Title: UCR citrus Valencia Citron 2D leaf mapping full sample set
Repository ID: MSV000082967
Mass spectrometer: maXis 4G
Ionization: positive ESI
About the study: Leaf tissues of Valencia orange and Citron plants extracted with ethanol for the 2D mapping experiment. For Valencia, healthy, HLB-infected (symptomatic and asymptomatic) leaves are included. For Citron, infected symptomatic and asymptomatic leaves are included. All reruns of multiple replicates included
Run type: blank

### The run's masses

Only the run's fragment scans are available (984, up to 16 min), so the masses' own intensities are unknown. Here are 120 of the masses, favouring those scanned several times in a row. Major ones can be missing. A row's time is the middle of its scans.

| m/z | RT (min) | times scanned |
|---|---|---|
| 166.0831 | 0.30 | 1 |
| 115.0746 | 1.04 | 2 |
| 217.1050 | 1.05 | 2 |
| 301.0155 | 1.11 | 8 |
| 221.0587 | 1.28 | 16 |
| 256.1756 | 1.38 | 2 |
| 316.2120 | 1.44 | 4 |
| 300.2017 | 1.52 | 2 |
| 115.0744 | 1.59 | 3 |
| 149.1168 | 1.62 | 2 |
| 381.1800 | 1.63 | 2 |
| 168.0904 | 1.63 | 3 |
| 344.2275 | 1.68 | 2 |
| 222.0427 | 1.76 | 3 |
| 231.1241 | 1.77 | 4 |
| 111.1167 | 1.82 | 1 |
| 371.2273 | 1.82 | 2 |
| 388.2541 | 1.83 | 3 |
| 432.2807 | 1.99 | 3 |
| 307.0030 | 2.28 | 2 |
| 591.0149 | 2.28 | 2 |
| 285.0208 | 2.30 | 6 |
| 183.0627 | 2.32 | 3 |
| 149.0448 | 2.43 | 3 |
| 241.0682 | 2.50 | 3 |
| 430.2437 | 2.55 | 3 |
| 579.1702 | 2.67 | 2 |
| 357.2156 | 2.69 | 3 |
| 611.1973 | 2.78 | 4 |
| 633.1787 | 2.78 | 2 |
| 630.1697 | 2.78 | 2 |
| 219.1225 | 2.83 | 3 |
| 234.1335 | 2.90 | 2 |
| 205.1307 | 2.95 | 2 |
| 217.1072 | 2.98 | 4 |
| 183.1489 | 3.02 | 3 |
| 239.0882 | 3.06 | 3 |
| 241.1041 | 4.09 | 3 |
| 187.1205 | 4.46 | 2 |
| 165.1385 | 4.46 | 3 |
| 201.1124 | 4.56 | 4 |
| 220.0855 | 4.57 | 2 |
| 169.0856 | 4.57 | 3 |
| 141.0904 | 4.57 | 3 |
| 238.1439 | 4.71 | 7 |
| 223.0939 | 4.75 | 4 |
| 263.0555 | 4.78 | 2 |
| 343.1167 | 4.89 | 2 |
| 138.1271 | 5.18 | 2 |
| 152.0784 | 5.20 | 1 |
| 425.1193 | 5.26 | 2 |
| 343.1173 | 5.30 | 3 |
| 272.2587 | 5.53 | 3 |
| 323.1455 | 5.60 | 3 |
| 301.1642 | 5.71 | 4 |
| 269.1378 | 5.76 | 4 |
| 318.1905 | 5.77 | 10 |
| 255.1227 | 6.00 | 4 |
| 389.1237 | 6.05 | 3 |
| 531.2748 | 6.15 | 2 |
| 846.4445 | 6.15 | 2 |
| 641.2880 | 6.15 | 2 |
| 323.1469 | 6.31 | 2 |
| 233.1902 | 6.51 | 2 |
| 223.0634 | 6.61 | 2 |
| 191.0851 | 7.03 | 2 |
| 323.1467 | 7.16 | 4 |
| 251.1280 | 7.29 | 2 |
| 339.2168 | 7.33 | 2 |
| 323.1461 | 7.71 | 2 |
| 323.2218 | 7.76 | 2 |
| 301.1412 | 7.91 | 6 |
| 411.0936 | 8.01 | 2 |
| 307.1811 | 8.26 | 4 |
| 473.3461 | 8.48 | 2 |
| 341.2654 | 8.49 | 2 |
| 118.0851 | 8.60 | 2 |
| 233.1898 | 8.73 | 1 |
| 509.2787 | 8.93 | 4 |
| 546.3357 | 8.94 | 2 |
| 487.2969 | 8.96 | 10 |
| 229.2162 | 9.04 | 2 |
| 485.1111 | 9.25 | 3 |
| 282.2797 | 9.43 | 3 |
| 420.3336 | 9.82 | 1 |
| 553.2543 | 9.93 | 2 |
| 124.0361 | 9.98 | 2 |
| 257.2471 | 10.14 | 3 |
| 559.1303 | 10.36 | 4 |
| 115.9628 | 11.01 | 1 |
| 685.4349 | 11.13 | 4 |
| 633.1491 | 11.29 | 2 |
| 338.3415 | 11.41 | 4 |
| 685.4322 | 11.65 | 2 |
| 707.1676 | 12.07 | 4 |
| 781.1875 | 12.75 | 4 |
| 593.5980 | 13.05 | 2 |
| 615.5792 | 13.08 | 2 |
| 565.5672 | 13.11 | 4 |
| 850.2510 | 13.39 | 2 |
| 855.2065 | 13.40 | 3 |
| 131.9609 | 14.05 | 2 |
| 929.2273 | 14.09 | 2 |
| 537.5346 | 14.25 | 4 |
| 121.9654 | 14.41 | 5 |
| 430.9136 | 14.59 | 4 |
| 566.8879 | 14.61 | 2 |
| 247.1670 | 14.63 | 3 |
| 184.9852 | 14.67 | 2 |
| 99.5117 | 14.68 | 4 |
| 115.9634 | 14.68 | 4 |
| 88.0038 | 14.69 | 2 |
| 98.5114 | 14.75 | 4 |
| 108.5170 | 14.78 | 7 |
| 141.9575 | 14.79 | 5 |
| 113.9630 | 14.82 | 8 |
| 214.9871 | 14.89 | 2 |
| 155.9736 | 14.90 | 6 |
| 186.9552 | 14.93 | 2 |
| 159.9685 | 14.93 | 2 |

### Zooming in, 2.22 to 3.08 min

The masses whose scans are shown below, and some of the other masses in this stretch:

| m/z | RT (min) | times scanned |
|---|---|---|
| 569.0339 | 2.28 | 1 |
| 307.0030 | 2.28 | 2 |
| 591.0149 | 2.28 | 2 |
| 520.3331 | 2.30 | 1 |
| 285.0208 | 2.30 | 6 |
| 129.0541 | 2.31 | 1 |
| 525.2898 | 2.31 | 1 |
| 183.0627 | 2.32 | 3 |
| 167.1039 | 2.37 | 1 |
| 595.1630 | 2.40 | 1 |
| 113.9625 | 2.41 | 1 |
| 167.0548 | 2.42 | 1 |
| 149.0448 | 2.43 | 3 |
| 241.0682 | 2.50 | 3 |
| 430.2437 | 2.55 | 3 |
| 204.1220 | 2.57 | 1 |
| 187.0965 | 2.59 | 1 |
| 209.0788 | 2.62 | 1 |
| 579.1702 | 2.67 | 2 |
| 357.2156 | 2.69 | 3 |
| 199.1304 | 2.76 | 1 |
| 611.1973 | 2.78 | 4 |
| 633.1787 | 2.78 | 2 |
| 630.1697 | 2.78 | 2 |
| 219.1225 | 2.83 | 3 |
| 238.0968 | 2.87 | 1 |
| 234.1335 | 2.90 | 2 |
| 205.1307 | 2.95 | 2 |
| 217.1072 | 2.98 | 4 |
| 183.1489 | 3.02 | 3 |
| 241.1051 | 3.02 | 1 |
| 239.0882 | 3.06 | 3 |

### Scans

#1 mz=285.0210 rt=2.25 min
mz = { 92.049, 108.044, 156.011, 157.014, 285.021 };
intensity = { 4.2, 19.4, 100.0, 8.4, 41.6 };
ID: Level 2: Sulfachloropyridazine | C10H9ClN4O2S | [M+H]+ | Nc1ccc(S(=O)(=O)Nc2ccc(Cl)nn2)cc1 The spectrum does not separate it from Sulfaclozine (Nc1ccc(S(=O)(=O)Nc2cncc(Cl)n2)cc1).
Fragment ions:
  92.049 C6H6N+
  108.044 C6H6NO+
  156.011 C6H6NO2S+
  285.021 C10H10ClN4O2S+ (precursor)

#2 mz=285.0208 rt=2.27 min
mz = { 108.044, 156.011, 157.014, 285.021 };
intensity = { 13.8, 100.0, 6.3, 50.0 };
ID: C10H9ClN4O2S, seen as [M+H]+; assigned to Sulfachloropyridazine, Nc1ccc(S(=O)(=O)Nc2ccc(Cl)nn2)cc1. (p = 0.91).
Possible structures for C10H9ClN4O2S [M+H]+ (probability):
  Sulfachloropyridazine, Nc1ccc(S(=O)(=O)Nc2ccc(Cl)nn2)cc1 91%
  Sulfaclozine, Nc1ccc(S(=O)(=O)Nc2cncc(Cl)n2)cc1 4%
  none of these 5%
Fragment ions:
  108.044 C6H6NO+
  156.011 C6H6NO2S+
  285.021 C10H10ClN4O2S+ (precursor)

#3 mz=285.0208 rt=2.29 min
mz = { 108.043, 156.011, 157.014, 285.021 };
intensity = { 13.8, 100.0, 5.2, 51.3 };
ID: C10H9ClN4O2S, seen as [M+H]+; assigned to Sulfachloropyridazine, Nc1ccc(S(=O)(=O)Nc2ccc(Cl)nn2)cc1. (p = 0.91).
Possible structures for C10H9ClN4O2S [M+H]+ (probability):
  Sulfachloropyridazine, Nc1ccc(S(=O)(=O)Nc2ccc(Cl)nn2)cc1 91%
  Sulfaclozine, Nc1ccc(S(=O)(=O)Nc2cncc(Cl)n2)cc1 4%
  none of these 5%
Fragment ions:
  108.043 C6H6NO+
  156.011 C6H6NO2S+
  285.021 C10H10ClN4O2S+ (precursor)

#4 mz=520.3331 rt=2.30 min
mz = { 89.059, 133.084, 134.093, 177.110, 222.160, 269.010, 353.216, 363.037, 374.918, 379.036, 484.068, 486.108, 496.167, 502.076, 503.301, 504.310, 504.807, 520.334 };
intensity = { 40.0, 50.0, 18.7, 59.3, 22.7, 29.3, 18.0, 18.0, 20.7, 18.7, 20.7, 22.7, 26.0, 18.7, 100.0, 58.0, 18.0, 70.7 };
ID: [M+NH4]+ of C22H46O12, probably undecaethylene glycol, OCCOCCOCCOCCOCCOCCOCCOCCOCCOCCOCCO. Some main peaks are unassigned, so the spectrum may be mixed.

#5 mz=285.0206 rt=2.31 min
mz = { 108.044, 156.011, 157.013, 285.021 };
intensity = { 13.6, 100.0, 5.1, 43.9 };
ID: C10H9ClN4O2S, seen as [M+H]+; assigned to Sulfachloropyridazine, Nc1ccc(S(=O)(=O)Nc2ccc(Cl)nn2)cc1. (p = 0.91).
Possible structures for C10H9ClN4O2S [M+H]+ (probability):
  Sulfachloropyridazine, Nc1ccc(S(=O)(=O)Nc2ccc(Cl)nn2)cc1 91%
  Sulfaclozine, Nc1ccc(S(=O)(=O)Nc2cncc(Cl)n2)cc1 4%
  none of these 5%
Fragment ions:
  108.044 C6H6NO+
  156.011 C6H6NO2S+
  285.021 C10H10ClN4O2S+ (precursor)

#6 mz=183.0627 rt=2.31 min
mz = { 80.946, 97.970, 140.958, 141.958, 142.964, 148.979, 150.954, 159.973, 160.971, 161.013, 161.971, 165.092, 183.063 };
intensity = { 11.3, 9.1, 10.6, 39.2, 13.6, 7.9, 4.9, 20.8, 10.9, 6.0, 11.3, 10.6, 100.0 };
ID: Ion formula probably C7H12NaO4+. This ion alone may not settle the call. Some main peaks are unassigned, so the spectrum may be mixed.

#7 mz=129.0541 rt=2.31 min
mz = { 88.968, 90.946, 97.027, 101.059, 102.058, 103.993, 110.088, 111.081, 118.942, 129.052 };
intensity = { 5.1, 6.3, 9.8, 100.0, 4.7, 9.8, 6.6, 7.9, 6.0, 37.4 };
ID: Likely formula C6H8O3 ([M+H]+, ion C6H9O3+). (p = 0.96).
Possible structures for C6H8O3 [M+H]+ (probability):
  Furaneol, CC1=C(O)C(=O)C(C)O1 35%
  3-oxopent-1-enyl formate, CCC(=O)C=COC=O 4%
  5-hydroxy-3,4-dimethyl-3H-furan-2-one, CC1=C(O)OC(=O)C1C 4%
  none of these 57%
Fragment ions:
  101.059 C5H9O2+

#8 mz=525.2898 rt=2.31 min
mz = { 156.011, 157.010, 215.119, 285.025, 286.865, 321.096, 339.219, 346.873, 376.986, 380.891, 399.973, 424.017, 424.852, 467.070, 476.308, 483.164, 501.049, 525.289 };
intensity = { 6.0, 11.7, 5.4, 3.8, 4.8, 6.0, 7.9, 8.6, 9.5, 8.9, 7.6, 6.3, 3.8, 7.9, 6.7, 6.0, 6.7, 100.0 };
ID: Elutes with scan 4, and the two masses fit one molecule, C22H46O12, as [M+NH4]+ there and [M+Na]+ here. The ion is then C22H46NaO12+.

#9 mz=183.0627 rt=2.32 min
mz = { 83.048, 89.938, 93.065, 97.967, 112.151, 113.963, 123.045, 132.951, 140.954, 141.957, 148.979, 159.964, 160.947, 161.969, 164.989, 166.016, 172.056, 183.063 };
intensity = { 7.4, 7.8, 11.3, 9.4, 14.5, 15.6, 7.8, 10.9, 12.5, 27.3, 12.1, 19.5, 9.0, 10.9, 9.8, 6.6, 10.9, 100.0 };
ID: Ion formula probably C7H12NaO4+. This ion alone may not settle the call. Some main peaks are unassigned, so the spectrum may be mixed.

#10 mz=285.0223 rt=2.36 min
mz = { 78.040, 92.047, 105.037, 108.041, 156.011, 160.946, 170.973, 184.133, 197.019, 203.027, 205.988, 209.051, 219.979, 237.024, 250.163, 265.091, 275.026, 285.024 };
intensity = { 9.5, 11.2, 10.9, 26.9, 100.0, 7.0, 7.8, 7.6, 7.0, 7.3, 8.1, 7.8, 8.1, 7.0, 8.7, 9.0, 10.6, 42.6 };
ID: [M+H]+ of C10H9ClN4O2S; best candidate, uncertain: Sulfachloropyridazine, Nc1ccc(S(=O)(=O)Nc2ccc(Cl)nn2)cc1. (p = 0.58).
Possible structures for C10H9ClN4O2S [M+H]+ (probability):
  Sulfachloropyridazine, Nc1ccc(S(=O)(=O)Nc2ccc(Cl)nn2)cc1 58%
  Sulfaclozine, Nc1ccc(S(=O)(=O)Nc2cncc(Cl)n2)cc1 16%
  none of these 26%
Fragment ions:
  156.011 C6H6NO2S+
  160.946 C5H2ClO2S+
  203.027 C10H7N2OS+

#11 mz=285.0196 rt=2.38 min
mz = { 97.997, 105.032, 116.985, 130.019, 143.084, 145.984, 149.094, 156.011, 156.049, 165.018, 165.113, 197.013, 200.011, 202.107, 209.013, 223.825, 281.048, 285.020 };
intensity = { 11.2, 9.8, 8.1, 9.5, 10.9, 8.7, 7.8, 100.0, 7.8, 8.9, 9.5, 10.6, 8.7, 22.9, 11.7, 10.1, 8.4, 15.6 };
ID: [M+H]+ of C10H9ClN4O2S; best candidate, uncertain: Sulfachloropyridazine, Nc1ccc(S(=O)(=O)Nc2ccc(Cl)nn2)cc1. (p = 0.58).
Possible structures for C10H9ClN4O2S [M+H]+ (probability):
  Sulfachloropyridazine, Nc1ccc(S(=O)(=O)Nc2ccc(Cl)nn2)cc1 58%
  Sulfaclozine, Nc1ccc(S(=O)(=O)Nc2cncc(Cl)n2)cc1 22%
  none of these 20%
Fragment ions:
  105.032 C7H5O+
  156.011 C6H6NO2S+
  156.049 C7H10NOS+
  285.020 C10H10ClN4O2S+ (precursor)

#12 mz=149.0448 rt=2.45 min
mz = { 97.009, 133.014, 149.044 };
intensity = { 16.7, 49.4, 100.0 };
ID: Ion formula probably C5H9O5+. This scan alone may not settle the call.

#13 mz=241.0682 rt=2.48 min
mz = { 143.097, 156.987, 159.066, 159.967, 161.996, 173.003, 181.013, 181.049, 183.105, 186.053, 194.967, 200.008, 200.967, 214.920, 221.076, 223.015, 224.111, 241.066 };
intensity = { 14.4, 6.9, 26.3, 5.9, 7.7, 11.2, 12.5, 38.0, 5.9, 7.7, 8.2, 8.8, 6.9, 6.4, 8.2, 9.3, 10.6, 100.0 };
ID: [M+Na]+ of C9H14O6; best candidate, uncertain: triacetin, CC(=O)OCC(COC(C)=O)OC(C)=O.

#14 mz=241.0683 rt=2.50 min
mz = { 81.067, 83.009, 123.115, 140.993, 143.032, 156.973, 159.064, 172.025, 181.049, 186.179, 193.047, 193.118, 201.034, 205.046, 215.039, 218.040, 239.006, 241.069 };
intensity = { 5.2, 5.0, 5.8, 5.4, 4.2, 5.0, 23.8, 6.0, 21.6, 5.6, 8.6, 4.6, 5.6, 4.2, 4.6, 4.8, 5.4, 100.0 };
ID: [M+Na]+ of C9H14O6; best candidate, uncertain: triacetin, CC(=O)OCC(COC(C)=O)OC(C)=O. (p = 0.58).
Possible structures for C9H14O6 [M+Na]+ (probability):
  triacetin, CC(=O)OCC(COC(C)=O)OC(C)=O 58%
  3,3-diacetyloxypropyl acetate, CC(=O)OCCC(OC(C)=O)OC(C)=O 6%
  dimethyl 3-acetyloxypentanedioate, COC(=O)CC(CC(=O)OC)OC(C)=O 5%
  none of these 31%
Fragment ions:
  83.009 C2H4NaO2+
  143.032 C4H8NaO4+
  159.064 C7H11O4+
  181.049 C9H9O4+
  193.047 C8H10NaO4+
  241.069 C9H14NaO6+ (precursor)

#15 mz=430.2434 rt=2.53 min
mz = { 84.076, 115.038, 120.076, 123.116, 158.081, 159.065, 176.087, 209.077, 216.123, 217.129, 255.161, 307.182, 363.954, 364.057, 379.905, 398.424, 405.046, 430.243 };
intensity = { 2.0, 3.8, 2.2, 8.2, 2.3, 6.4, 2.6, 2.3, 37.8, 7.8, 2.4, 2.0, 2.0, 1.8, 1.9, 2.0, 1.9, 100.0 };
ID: [M+H]+ of C21H35NO8, probably COC(=O)CCC(=O)OCCN1C(C)(C)CC(OC(=O)CCC(=O)OC)CC1(C)C. This scan alone may not settle the call. (p = 0.73).
Possible structures for C21H35NO8 [M+H]+ (probability):
  COC(=O)CCC(=O)OCCN1C(C)(C)CC(OC(=O)CCC(=O)OC)CC1(C)C 73%
  none of these 27%
Fragment ions:
  115.038 C5H7O3+
  123.116 C9H15+
  158.081 C7H12NO3+
  159.065 C7H11O4+
  216.123 C10H18NO4+
  430.243 C21H36NO8+ (precursor)

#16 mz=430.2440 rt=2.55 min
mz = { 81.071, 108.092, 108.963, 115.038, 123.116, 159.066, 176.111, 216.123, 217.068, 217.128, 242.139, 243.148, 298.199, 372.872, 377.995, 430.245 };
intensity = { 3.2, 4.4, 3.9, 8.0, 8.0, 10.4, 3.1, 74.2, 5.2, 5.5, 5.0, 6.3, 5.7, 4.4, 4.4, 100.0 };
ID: [M+H]+ of C21H35NO8, probably COC(=O)CCC(=O)OCCN1C(C)(C)CC(OC(=O)CCC(=O)OC)CC1(C)C. (p = 0.75).
Possible structures for C21H35NO8 [M+H]+ (probability):
  COC(=O)CCC(=O)OCCN1C(C)(C)CC(OC(=O)CCC(=O)OC)CC1(C)C 75%
  none of these 25%
Fragment ions:
  115.038 C5H7O3+
  123.116 C9H15+
  159.066 C7H11O4+
  216.123 C10H18NO4+
  217.068 C9H13O6+
  242.139 C12H20NO4+
  298.199 C16H28NO4+
  430.245 C21H36NO8+ (precursor)

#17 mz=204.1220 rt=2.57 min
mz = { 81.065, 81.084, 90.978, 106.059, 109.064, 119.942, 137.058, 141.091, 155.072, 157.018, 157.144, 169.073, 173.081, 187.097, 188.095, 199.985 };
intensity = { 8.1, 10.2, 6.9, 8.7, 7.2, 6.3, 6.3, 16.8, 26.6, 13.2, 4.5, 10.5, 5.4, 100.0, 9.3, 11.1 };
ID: Ion formula probably C9H18NO4+. (p = 0.76).
Fragment ions:
  109.064 C7H9O+
  141.091 C8H13O2+
  173.081 C8H13O4+
  187.097 C9H15O4+

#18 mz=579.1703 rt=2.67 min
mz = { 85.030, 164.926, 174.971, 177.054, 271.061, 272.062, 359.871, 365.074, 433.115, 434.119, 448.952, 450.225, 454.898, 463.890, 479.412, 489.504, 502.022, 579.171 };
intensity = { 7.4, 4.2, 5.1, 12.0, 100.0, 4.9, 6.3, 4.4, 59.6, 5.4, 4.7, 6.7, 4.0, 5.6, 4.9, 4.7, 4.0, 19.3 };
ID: Likely formula C27H30O14 ([M+H]+, ion C27H31O14+). This scan alone may not settle the call. (p = 0.74).
Possible structures (probability):
  Rhoifolin, CC1OC(OC2C(Oc3cc(O)c4c(=O)cc(-c5ccc(O)cc5)oc4c3)OC(CO)C(O)C2O)C(O)C(O)C1O as [M+H]+ 9%
  pelargonidin-3-O-rutinoside, CC1OC(OCC2OC(Oc3cc4c(O)cc(O)cc4[o+]c3-c3ccc(O)cc3)C(O)C(O)C2O)C(O)C(O)C1O as [M]+ 4%
  Isorhoifolin, CC1OC(OCC2OC(Oc3cc(O)c4c(=O)cc(-c5ccc(O)cc5)oc4c3)C(O)C(O)C2O)C(O)C(O)C1O as [M+H]+ 4%
  none of these 83%
Fragment ions:
  177.054 C10H9O3+
  271.061 C15H11O5+
  433.115 C21H21O10+
  579.171 C27H31O14+ (precursor)

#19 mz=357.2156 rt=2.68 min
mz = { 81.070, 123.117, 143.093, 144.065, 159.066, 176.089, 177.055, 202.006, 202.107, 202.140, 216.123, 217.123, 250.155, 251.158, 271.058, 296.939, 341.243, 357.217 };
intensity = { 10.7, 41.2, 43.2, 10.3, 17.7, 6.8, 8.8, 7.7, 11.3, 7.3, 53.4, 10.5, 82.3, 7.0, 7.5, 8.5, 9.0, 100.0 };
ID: No annotation.

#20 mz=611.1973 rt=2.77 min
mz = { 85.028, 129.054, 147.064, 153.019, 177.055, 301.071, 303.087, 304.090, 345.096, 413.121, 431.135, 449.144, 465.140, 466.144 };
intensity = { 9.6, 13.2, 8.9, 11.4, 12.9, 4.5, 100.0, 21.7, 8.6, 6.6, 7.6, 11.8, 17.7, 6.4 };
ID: Putatively Hesperidin (C28H34O15, [M+H]+): COc1ccc(C2CC(=O)c3c(O)cc(OC4OC(COC5OC(C)C(O)C(O)C5O)C(O)C(O)C4O)cc3O2)cc1O No standard was run, so an isomer is possible.
Fragment ions:
  85.028 C4H5O2+
  129.054 C6H9O3+
  147.064 C6H11O4+
  177.055 C10H9O3+
  303.087 C16H15O6+
  345.096 C18H17O7+
  413.121 C22H21O8+
  431.135 C22H23O9+
  449.144 C22H25O10+
  465.140 C22H25O11+

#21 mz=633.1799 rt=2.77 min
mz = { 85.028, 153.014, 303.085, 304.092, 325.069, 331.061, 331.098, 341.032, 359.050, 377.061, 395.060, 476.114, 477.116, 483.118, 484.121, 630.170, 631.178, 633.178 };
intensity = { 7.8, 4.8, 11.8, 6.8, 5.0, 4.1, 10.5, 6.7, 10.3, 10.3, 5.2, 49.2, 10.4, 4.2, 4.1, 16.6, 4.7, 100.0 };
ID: Appears at about the same time as scan 20, and the two masses fit one molecule, C28H34O15, as [M+H]+ there and [M+Na]+ here. [M+Na]+ of C28H34O15: Hesperidin, COc1ccc(C2CC(=O)c3c(O)cc(OC4OC(COC5OC(C)C(O)C(O)C5O)C(O)C(O)C4O)cc3O2)cc1O, or an isomer much like it. (p = 0.92).
Possible structures for C28H34O15 [M+Na]+ (probability):
  Hesperidin, COc1ccc(C2CC(=O)c3c(O)cc(OC4OC(COC5OC(C)C(O)C(O)C5O)C(O)C(O)C4O)cc3O2)cc1O 35%
  Clematin, COc1cc(C2CC(=O)c3c(O)cc(OC4OC(COC5OC(C)C(O)C(O)C5O)C(O)C(O)C4O)cc3O2)ccc1O 11%
  Neohesperidin, COc1ccc(C2CC(=O)c3c(O)cc(OC4OC(CO)C(O)C(O)C4OC4OC(C)C(O)C(O)C4O)cc3O2)cc1O 7%
  COc1cc(C2CC(=O)c3c(O)cc(OC4OC(CO)C(O)C(O)C4OC4OC(C)C(O)C(O)C4O)cc3O2)ccc1O 5%
  COc1ccc(C2CC(=O)c3c(O)cc(OC4OC(C(O)C5OC(C)C(O)C(O)C5O)C(O)C(O)C4O)cc3O2)cc1O 3%
  none of these 39%
Fragment ions:
  85.028 C4H5O2+
  153.014 C5H6NaO4+
  377.061 C19H14NaO7+
  633.178 C28H34NaO15+ (precursor)

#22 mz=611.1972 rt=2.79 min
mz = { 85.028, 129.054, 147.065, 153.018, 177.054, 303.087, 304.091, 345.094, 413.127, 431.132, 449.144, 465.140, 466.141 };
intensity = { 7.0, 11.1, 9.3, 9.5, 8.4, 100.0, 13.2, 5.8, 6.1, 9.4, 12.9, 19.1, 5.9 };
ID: C28H34O15, seen as [M+H]+. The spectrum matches Hesperidin, COc1ccc(C2CC(=O)c3c(O)cc(OC4OC(COC5OC(C)C(O)C(O)C5O)C(O)C(O)C4O)cc3O2)cc1O (MSI level 2). The isomer Neohesperidin (COc1ccc(C2CC(=O)c3c(O)cc(OC4OC(CO)C(O)C(O)C4OC4OC(C)C(O)C(O)C4O)cc3O2)cc1O) fits about as well.
Fragment ions:
  85.028 C4H5O2+
  129.054 C6H9O3+
  147.065 C6H11O4+
  153.018 C7H5O4+
  177.054 C10H9O3+
  303.087 C16H15O6+
  345.094 C18H17O7+
  413.127 C15H25O13+
  431.132 C22H23O9+
  449.144 C22H25O10+
  465.140 C22H25O11+

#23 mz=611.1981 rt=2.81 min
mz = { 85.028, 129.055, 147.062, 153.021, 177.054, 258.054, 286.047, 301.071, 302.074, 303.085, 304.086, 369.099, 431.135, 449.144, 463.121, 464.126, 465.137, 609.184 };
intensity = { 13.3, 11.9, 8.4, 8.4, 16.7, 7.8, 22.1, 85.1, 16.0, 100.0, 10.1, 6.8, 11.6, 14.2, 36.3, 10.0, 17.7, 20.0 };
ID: Likely Hesperidin, COc1ccc(C2CC(=O)c3c(O)cc(OC4OC(COC5OC(C)C(O)C(O)C5O)C(O)C(O)C4O)cc3O2)cc1O or a close isomer (C28H34O15, [M+H]+). (p = 0.81).
Possible structures for C28H34O15 [M+H]+ (probability):
  Hesperidin, COc1ccc(C2CC(=O)c3c(O)cc(OC4OC(COC5OC(C)C(O)C(O)C5O)C(O)C(O)C4O)cc3O2)cc1O 34%
  Neohesperidin, COc1ccc(C2CC(=O)c3c(O)cc(OC4OC(CO)C(O)C(O)C4OC4OC(C)C(O)C(O)C4O)cc3O2)cc1O 4%
  Clematin, COc1cc(C2CC(=O)c3c(O)cc(OC4OC(COC5OC(C)C(O)C(O)C5O)C(O)C(O)C4O)cc3O2)ccc1O 4%
  COc1ccc(C=CC(=O)c2c(O)cc(OC3OC(CO)C(O)C(O)C3OC3OC(C)C(O)C(O)C3O)cc2O)cc1O 4%
  none of these 54%
Fragment ions:
  85.028 C4H5O2+
  129.055 C6H9O3+
  177.054 C10H9O3+
  301.071 C16H13O6+
  303.085 C16H15O6+
  431.135 C22H23O9+
  449.144 C22H25O10+
  463.121 C22H23O11+
  465.137 C22H25O11+

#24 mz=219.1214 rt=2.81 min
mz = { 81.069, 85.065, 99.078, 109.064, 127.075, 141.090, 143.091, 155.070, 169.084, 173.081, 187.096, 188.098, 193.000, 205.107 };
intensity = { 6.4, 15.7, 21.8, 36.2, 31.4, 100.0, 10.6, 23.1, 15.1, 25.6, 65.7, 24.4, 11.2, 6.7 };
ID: Likely formula C10H18O5 ([M+H]+, ion C10H19O5+). (p = 0.97).
Fragment ions:
  81.069 C6H9+
  85.065 C5H9O+
  109.064 C7H9O+
  127.075 C7H11O2+
  141.090 C8H13O2+
  155.070 C8H11O3+
  169.084 C9H13O3+
  173.081 C8H13O4+
  187.096 C9H15O4+
  205.107 C9H17O5+

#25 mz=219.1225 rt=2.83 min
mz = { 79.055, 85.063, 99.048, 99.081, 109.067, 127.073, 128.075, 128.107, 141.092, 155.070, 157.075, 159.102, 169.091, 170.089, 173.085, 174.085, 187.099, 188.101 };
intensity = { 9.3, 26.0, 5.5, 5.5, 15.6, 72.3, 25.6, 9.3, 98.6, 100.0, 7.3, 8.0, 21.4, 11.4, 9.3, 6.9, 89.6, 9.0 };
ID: The ion is C10H19O5+. This scan alone may not settle the call. Some main peaks are unassigned, so the spectrum may be mixed.

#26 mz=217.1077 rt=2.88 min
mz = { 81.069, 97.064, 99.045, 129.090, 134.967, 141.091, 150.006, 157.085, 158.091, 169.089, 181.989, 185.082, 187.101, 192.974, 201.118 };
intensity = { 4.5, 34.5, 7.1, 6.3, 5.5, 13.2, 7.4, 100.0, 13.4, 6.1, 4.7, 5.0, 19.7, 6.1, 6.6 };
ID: The ion is C10H17O5+. This ion alone may not settle the call. (p = 0.94).
Fragment ions:
  81.069 C6H9+
  97.064 C6H9O+
  99.045 C5H7O2+
  129.090 C7H13O2+
  141.091 C8H13O2+
  157.085 C8H13O3+

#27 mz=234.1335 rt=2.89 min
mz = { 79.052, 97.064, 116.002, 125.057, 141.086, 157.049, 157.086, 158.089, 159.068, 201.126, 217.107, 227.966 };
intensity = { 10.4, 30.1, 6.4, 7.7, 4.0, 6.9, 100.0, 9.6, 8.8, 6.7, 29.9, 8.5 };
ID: Likely formula C10H16O5 ([M+NH4]+, ion C10H20NO5+). (p = 0.95).
Fragment ions:
  97.064 C6H9O+
  157.049 C7H9O4+
  157.086 C8H13O3+
  217.107 C10H17O5+

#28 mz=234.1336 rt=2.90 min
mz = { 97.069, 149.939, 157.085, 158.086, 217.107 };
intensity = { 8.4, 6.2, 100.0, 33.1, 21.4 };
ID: Likely formula C10H16O5 ([M+NH4]+, ion C10H20NO5+). (p = 0.97).
Fragment ions:
  157.085 C8H13O3+
  217.107 C10H17O5+

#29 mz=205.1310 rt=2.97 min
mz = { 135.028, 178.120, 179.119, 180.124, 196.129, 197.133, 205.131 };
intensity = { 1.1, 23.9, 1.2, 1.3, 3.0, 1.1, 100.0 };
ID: The ion is C10H18N2NaO+. (p = 0.94).
Fragment ions:
  178.120 C9H17NNaO+
  205.131 C10H18N2NaO+ (precursor)

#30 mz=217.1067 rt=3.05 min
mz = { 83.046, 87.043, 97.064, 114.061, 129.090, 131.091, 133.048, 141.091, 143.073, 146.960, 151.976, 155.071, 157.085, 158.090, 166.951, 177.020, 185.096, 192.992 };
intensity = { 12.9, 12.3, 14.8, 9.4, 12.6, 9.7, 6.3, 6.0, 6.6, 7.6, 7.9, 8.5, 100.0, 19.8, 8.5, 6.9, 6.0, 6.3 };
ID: Comes out with scan 27, and the two masses fit one molecule, C10H16O5, as [M+NH4]+ there and [M+H]+ here. The ion is then C10H17O5+.
Fragment ions:
  87.043 C4H7O2+
  97.064 C6H9O+
  129.090 C7H13O2+
  133.048 C5H9O4+
  141.091 C8H13O2+
  155.071 C8H11O3+
  157.085 C8H13O3+

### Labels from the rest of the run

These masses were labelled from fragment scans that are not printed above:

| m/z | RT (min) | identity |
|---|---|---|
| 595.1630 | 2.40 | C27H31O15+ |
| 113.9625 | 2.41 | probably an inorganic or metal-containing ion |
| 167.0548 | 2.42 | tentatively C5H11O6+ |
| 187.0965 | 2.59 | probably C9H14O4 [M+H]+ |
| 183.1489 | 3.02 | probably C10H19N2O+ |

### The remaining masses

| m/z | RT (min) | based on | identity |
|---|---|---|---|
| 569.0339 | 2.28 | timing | probably [2M+H]+ of the molecule that gives 285.0208 (putatively Sulfachloropyridazine or an isomer), often an added standard |
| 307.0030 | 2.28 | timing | probably [M+Na]+ of the molecule that gives 285.0208 (putatively Sulfachloropyridazine or an isomer), often an added standard |
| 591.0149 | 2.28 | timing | probably [2M+Na]+ of the molecule that gives 285.0208 (putatively Sulfachloropyridazine or an isomer), often an added standard |
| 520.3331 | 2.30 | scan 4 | likely undecaethylene glycol, C22H46O12 [M+NH4]+ (the spectrum may be mixed), usually a lab contaminant |
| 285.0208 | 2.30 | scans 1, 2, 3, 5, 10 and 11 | putatively Sulfachloropyridazine or an isomer, C10H9ClN4O2S [M+H]+, often an added standard |
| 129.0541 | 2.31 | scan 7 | probably C6H8O3 [M+H]+ |
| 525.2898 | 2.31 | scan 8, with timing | probably [M+Na]+ of the molecule that gives 520.3331 (likely undecaethylene glycol), usually a lab contaminant |
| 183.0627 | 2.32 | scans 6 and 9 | tentatively C7H12NaO4+ (the spectrum may be mixed) |
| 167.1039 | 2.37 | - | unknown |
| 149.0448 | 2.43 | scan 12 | tentatively C5H9O5+ |
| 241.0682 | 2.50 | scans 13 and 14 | tentatively triacetin, C9H14O6 [M+Na]+ |
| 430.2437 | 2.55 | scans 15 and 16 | likely COC(=O)CCC(=O)OCCN1C(C)(C)CC(OC(=O)CCC(=O)OC)CC1(C)C, C21H35NO8 [M+H]+, usually a lab contaminant |
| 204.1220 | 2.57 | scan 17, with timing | probably [M+NH4]+ of the molecule that gives 187.0965 (C9H14O4) |
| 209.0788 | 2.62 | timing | probably [M+Na]+ of the molecule that gives 187.0965 (C9H14O4) |
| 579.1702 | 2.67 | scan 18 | probably C27H30O14 [M+H]+ |
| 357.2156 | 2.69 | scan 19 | unknown |
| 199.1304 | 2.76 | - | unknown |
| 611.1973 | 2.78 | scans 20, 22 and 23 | putatively Hesperidin or an isomer, C28H34O15 [M+H]+ |
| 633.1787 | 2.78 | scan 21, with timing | probably [M+Na]+ of the molecule that gives 611.1973 (putatively Hesperidin or an isomer) |
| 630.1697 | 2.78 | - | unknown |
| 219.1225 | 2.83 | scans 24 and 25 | probably C10H18O5 [M+H]+ |
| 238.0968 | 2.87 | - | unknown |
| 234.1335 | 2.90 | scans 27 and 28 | probably C10H16O5 [M+NH4]+ |
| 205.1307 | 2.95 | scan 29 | C10H18N2NaO+ |
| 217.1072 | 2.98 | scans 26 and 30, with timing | probably [M+H]+ of the molecule that gives 234.1335 (C10H16O5) |
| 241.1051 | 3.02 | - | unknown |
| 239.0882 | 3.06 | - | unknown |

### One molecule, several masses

- At 2.30 min, 2 masses probably come from one molecule, likely undecaethylene glycol (C22H46O12), usually a lab contaminant: 520.3331 [M+NH4]+ and 525.2898 [M+Na]+.
- At 2.30 min, 4 masses probably come from one molecule, putatively Sulfachloropyridazine or an isomer (C10H9ClN4O2S), often an added standard: 285.0208 [M+H]+, 307.0030 [M+Na]+, 569.0339 [2M+H]+ and 591.0149 [2M+Na]+.
- At 2.59 min, 3 masses probably come from one molecule, C9H14O4: 187.0965 [M+H]+, 209.0788 [M+Na]+ and 204.1220 [M+NH4]+.
- At 2.78 min, 2 masses probably come from one molecule, putatively Hesperidin or an isomer (C28H34O15): 611.1973 [M+H]+ and 633.1787 [M+Na]+.
- At 2.90 min, 2 masses probably come from one molecule, C10H16O5: 234.1335 [M+NH4]+ and 217.1072 [M+H]+.